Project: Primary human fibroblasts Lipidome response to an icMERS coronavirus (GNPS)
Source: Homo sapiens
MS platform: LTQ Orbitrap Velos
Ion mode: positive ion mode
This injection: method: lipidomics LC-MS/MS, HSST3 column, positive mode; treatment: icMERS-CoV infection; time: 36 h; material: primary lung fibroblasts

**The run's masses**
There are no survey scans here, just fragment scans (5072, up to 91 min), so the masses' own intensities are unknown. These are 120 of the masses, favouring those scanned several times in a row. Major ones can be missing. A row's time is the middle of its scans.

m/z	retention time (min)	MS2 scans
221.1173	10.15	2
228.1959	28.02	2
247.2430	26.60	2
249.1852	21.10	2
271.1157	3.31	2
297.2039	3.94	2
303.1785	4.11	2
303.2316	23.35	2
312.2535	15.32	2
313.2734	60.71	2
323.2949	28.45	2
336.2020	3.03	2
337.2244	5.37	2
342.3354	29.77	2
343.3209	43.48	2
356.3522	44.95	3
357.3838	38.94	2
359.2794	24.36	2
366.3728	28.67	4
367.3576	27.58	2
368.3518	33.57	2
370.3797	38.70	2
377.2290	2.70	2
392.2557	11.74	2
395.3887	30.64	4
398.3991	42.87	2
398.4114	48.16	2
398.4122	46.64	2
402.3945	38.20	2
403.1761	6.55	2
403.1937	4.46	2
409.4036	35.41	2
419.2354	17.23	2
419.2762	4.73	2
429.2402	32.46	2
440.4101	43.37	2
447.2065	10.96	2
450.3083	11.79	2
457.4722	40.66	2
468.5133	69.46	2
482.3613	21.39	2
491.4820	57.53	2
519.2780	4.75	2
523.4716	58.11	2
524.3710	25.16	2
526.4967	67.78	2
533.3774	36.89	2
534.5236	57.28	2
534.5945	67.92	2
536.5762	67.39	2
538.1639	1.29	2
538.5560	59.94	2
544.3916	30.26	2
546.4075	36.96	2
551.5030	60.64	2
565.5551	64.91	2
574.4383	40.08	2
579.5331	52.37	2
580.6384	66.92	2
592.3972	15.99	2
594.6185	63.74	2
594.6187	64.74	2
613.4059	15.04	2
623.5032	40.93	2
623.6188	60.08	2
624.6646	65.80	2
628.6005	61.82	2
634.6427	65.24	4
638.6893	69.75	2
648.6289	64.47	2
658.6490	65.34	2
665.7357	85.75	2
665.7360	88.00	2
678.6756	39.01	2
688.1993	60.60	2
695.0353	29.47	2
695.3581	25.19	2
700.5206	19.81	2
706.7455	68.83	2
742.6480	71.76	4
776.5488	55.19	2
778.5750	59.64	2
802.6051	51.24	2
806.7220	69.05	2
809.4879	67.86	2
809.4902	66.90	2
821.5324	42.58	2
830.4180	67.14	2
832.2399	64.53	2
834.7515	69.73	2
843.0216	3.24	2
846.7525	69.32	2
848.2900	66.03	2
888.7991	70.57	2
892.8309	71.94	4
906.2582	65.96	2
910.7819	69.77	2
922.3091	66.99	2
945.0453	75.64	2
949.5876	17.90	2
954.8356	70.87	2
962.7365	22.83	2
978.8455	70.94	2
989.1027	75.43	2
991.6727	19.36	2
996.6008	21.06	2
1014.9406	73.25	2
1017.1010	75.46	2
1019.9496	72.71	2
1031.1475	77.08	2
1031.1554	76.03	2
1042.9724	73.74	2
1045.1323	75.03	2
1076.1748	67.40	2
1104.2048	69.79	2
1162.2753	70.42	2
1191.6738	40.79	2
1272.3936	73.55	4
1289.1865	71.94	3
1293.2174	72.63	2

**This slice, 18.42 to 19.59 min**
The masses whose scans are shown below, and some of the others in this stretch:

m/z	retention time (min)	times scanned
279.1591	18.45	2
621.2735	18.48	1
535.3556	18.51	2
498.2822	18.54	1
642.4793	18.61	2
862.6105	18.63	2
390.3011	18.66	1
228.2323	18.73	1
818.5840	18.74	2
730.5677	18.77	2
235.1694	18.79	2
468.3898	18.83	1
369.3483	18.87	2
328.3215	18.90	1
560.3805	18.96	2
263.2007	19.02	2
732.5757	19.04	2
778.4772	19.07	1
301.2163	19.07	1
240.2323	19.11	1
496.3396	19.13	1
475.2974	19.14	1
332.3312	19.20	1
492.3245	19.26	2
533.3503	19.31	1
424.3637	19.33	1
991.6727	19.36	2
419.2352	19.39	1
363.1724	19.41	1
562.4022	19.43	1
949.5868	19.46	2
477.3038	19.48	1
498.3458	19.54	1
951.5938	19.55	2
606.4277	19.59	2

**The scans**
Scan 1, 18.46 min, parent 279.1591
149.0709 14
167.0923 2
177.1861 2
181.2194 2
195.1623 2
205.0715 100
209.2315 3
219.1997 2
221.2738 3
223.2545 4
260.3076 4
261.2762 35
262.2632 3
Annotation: Ion formula C16H23O4+; adduct and structure open. This scan alone may not settle the call. Much of the strong signal is not assigned to this ion.

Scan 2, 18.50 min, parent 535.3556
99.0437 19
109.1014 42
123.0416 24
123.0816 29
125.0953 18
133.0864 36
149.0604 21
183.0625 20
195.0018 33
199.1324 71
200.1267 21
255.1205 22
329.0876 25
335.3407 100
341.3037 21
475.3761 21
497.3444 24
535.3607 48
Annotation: Low-mass fragments fit 133.0864 C6H13O3+, 109.1014 C8H13+. Often a marker: 133.0864 (polyethylene glycol unit); isomers are possible.

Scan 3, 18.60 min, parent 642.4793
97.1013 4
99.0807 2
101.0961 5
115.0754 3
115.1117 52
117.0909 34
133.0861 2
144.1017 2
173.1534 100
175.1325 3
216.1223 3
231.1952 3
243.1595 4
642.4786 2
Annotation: C32H68NO11+; most likely C32H64O11 as [M+NH4]+. No structure assigned. (p = 0.87).
Fragment ions:
- 97.1013 = C7H13+
- 101.0961 = C6H13O+
- 115.1117 = C7H15O+
- 117.0909 = C6H13O2+
- 173.1534 = C10H21O2+
- 642.4786 = C32H68NO11+ precursor

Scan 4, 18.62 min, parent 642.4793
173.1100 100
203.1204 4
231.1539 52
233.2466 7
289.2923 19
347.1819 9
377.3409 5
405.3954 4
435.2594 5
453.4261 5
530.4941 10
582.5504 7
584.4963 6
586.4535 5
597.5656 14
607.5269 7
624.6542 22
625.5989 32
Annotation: Ion formula C32H68NO11+; adduct and structure open. This scan alone may not settle the call. Much of the strong signal is not assigned to this ion.

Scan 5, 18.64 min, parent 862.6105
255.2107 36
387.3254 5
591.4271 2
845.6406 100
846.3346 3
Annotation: Tentative composition C42H88NO16+. This scan alone may not settle the call. Much of the strong signal is not assigned to this ion.

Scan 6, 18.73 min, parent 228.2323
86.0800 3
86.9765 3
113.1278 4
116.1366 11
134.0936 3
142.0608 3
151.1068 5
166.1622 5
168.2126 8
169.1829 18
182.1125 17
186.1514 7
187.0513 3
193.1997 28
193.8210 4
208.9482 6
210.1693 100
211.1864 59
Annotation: Tentative composition C14H30NO+. Much of the strong signal is not assigned to this ion.

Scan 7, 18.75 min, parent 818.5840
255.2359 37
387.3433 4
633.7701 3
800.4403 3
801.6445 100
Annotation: Ion formula C40H84NO15+; adduct and structure open. This scan alone may not settle the call. Much of the strong signal is not assigned to this ion.

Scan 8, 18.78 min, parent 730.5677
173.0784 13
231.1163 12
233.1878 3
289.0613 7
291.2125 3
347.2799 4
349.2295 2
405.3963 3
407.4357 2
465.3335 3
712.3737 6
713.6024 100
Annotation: Tentative composition C37H80NO12+. This scan alone may not settle the call. Much of the strong signal is not assigned to this ion.

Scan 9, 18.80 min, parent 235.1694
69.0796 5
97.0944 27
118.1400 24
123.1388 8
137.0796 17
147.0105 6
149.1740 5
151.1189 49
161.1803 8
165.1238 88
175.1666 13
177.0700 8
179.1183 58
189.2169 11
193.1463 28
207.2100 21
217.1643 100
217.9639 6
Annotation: Ion formula C15H23O2+; adduct and structure open. This scan alone may not settle the call. Much of the strong signal is not assigned to this ion.

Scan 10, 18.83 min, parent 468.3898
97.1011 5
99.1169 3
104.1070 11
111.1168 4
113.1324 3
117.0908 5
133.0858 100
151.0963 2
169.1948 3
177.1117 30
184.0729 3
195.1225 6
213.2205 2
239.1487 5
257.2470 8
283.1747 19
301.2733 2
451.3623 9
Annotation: [M+NH4]+ of C24H50O7; a weak lead is Hexaethylene glycol monododecyl ether, CCCCCCCCCCCCOCCOCCOCCOCCOCCOCCO or something close to it. (p = 0.52). Class: Organooxygen compounds.
Candidates for C24H50O7 [M+NH4]+, with the chance of each:
- Hexaethylene glycol monododecyl ether, CCCCCCCCCCCCOCCOCCOCCOCCOCCOCCO (43%)
- not listed (57%)
Fragment ions:
- 97.1011 = C7H13+
- 117.0908 = C6H13O2+
- 195.1225 = C8H19O5+
- 239.1487 = C10H23O6+
- 257.2470 = C16H33O2+
- 283.1747 = C12H27O7+ (C12H27N lost)
- 451.3623 = C24H51O7+ (NH3 lost)

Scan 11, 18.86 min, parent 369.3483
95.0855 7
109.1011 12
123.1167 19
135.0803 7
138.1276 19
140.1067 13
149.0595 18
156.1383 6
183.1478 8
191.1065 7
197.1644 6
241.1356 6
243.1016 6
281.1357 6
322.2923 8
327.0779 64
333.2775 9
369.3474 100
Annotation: Low-mass fragments fit 138.1276 C9H16N+, 123.1167 C9H15+, 109.1011 C8H13+, 95.0855 C7H11+.

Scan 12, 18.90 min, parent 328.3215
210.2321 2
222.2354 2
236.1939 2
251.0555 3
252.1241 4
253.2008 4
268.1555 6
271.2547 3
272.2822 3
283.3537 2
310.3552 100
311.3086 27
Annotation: Tentative composition C20H42NO2+.

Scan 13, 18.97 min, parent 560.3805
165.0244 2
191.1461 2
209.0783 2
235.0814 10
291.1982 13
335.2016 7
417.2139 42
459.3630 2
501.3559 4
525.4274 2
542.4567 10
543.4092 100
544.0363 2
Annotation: Tentative composition C29H54NO9+. This scan alone may not settle the call. Much of the strong signal is not assigned to this ion.

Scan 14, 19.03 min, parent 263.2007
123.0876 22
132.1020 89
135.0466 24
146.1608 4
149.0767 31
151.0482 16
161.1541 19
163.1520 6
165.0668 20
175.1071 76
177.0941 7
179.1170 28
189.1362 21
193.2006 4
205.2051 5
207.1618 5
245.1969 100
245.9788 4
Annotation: Ion formula C17H27O2+; adduct and structure open. This scan alone may not settle the call. Much of the strong signal is not assigned to this ion.

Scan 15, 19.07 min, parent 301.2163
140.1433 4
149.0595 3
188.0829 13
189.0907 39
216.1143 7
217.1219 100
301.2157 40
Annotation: Ion formula C20H29O2+; adduct and structure open. (p = 1.00).
Fragment ions:
- 188.0829 = C12H12O2+•
- 189.0907 = C12H13O2+ (C8H16 lost)
- 217.1219 = C14H17O2+ (C6H12 lost)
- 301.2157 = C20H29O2+ precursor

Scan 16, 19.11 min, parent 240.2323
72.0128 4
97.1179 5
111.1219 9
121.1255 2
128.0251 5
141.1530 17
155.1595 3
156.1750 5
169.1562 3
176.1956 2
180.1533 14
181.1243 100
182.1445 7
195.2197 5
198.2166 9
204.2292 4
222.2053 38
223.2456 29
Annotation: Tentative composition C15H30NO+. This scan alone may not settle the call. Much of the strong signal is not assigned to this ion.

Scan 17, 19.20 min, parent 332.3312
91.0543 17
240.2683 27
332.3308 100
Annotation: Benzyl-dimethyl-tetradecylammonium, CCCCCCCCCCCCCC[N+](C)(C)Cc1ccccc1 or a close isomer (C23H42N, [M]+). (p = 0.97).
Candidates for C23H42N [M]+, with the chance of each:
- Benzyl-dimethyl-tetradecylammonium, CCCCCCCCCCCCCC[N+](C)(C)Cc1ccccc1 (48%)
- not listed (52%)
Fragment ions:
- 91.0543 = C7H7+
- 240.2683 = C16H34N+ (C7H8 lost)
- 332.3308 = C23H42N+ precursor

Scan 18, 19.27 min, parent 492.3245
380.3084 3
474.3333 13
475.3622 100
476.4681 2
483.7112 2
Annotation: Tentative composition C28H47NO4P+. This scan alone may not settle the call. Much of the strong signal is not assigned to this ion.

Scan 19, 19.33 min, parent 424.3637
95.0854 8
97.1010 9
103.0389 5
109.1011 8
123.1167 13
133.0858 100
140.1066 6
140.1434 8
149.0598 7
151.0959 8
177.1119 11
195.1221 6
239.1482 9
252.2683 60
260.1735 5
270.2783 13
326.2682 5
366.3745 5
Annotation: Likely Laureth-5, CCCCCCCCCCCCOCCOCCOCCOCCOCCO or a close isomer (C22H46O6, [M+NH4]+). (p = 0.87). Class: Organooxygen compounds.
Candidates for C22H46O6 [M+NH4]+, with the chance of each:
- Laureth-5, CCCCCCCCCCCCOCCOCCOCCOCCOCCO (45%)
- not listed (55%)
Fragment ions:
- 95.0854 = C7H11+
- 97.1010 = C7H13+
- 103.0389 = C4H7O3+
- 109.1011 = C8H13+
- 123.1167 = C9H15+
- 151.0959 = C6H15O4+
- 195.1221 = C8H19O5+
- 239.1482 = C10H23O6+ (C12H27N lost)
- 326.2682 = C19H36NO3+

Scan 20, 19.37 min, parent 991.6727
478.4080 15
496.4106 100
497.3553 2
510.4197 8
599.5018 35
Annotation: Ion formula C48H101N2O14P2+; adduct and structure open. This scan alone may not settle the call. (p = 0.97).
Fragment ions:
- 478.4080 = C26H56NO6+
- 496.4106 = C26H59NO5P+

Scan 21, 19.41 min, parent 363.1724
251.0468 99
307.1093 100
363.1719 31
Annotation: C20H28O4P+; most likely C20H27O4P as [M+H]+. No structure assigned. (p = 0.72).
Candidates for C20H27O4P [M+H]+, with the chance of each:
- bis(4-tert-butylphenyl) hydrogen phosphate, CC(C)(C)c1ccc(OP(=O)(O)Oc2ccc(C(C)(C)C)cc2)cc1 (28%)
- bis(2-tert-butylphenyl) hydrogen phosphate, CC(C)(C)c1ccccc1OP(=O)(O)Oc1ccccc1C(C)(C)C (8%)
- not listed (64%)
Fragment ions:
- 251.0468 = C12H12O4P+ (C8H16 lost)
- 307.1093 = C16H20O4P+ (C4H8 lost)
- 363.1719 = C20H28O4P+ precursor

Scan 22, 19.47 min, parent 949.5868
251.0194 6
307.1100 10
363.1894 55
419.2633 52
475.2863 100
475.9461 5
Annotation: Tentative composition C56H87O8P2+. This scan alone may not settle the call. (p = 0.74).
Candidates for C28H43O4P [2M+H]+, with the chance of each:
- bis(2,4-ditert-butylphenyl) hydrogen phosphate, CC(C)(C)c1ccc(OP(=O)(O)Oc2ccc(C(C)(C)C)cc2C(C)(C)C)c(C(C)(C)C)c1 (29%)
- bis(2,6-ditert-butylphenyl) hydrogen phosphate, CC(C)(C)c1cccc(C(C)(C)C)c1OP(=O)(O)Oc1c(C(C)(C)C)cccc1C(C)(C)C (3%)
- not listed (68%)

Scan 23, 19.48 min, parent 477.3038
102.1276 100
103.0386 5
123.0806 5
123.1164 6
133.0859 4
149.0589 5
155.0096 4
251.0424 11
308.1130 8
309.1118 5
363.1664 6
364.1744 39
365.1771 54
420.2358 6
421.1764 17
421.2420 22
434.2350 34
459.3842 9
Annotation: Losses from the precursor: C4H8 to 421.2420. Low-mass fragments fit 123.1164 C9H15+, 102.1276 C6H16N+.

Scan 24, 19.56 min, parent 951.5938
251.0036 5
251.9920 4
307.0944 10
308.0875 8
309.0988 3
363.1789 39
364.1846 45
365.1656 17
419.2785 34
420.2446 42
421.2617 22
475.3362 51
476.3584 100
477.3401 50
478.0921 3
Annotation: Tentative composition C54H83N2O12+. (p = 0.61).
Fragment ions:
- 251.0036 = C7H7O10+
- 307.0944 = C19H15O4+
- 363.1789 = C20H27O6+
- 365.1656 = C25H21N2O+
- 419.2785 = C25H39O5+
- 421.2617 = C30H33N2+
- 476.3584 = C25H50NO7+
- 477.3401 = C25H49O8+

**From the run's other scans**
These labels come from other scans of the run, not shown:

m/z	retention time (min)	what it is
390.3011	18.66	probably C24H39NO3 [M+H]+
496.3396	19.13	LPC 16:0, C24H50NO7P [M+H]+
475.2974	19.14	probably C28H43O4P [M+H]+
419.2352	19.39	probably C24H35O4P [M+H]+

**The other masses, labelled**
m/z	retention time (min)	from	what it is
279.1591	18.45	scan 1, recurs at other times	probably C16H23O4+ (the spectrum may be mixed) (perhaps background, or a peak's tail)
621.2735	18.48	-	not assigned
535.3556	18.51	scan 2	not assigned
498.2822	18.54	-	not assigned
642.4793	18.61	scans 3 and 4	probably C32H64O11 [M+NH4]+
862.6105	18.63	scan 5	tentatively C42H88NO16+ (the spectrum may be mixed)
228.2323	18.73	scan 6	tentatively C14H30NO+ (the spectrum may be mixed)
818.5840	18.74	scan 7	probably C40H84NO15+ (the spectrum may be mixed)
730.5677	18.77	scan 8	tentatively C37H80NO12+ (the spectrum may be mixed)
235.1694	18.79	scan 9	probably C15H23O2+ (the spectrum may be mixed)
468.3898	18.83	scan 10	tentatively Hexaethylene glycol monododecyl ether or an isomer, C24H50O7 [M+NH4]+, usually a lab contaminant
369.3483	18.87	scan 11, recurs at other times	not assigned (perhaps background, or a peak's tail)
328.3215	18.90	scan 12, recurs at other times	tentatively C20H42NO2+ (perhaps background, or a peak's tail)
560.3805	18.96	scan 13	tentatively C29H54NO9+ (the spectrum may be mixed)
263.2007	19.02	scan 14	probably C17H27O2+ (the spectrum may be mixed)
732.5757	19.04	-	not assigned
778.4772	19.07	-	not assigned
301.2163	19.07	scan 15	C20H29O2+
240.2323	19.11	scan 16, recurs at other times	tentatively C15H30NO+ (the spectrum may be mixed) (perhaps background, or a peak's tail)
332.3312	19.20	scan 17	Benzyl-dimethyl-tetradecylammonium or an isomer, C23H42N [M]+, usually a lab contaminant
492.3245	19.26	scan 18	tentatively C28H47NO4P+ (the spectrum may be mixed)
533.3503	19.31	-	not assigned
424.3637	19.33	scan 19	likely Laureth-5 or an isomer, C22H46O6 [M+NH4]+, usually a lab contaminant
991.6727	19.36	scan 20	probably C48H101N2O14P2+
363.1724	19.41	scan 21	probably C20H27O4P [M+H]+
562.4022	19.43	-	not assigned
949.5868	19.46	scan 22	tentatively C56H87O8P2+
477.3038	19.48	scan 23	not assigned
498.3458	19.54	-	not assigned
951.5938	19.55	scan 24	tentatively C54H83N2O12+
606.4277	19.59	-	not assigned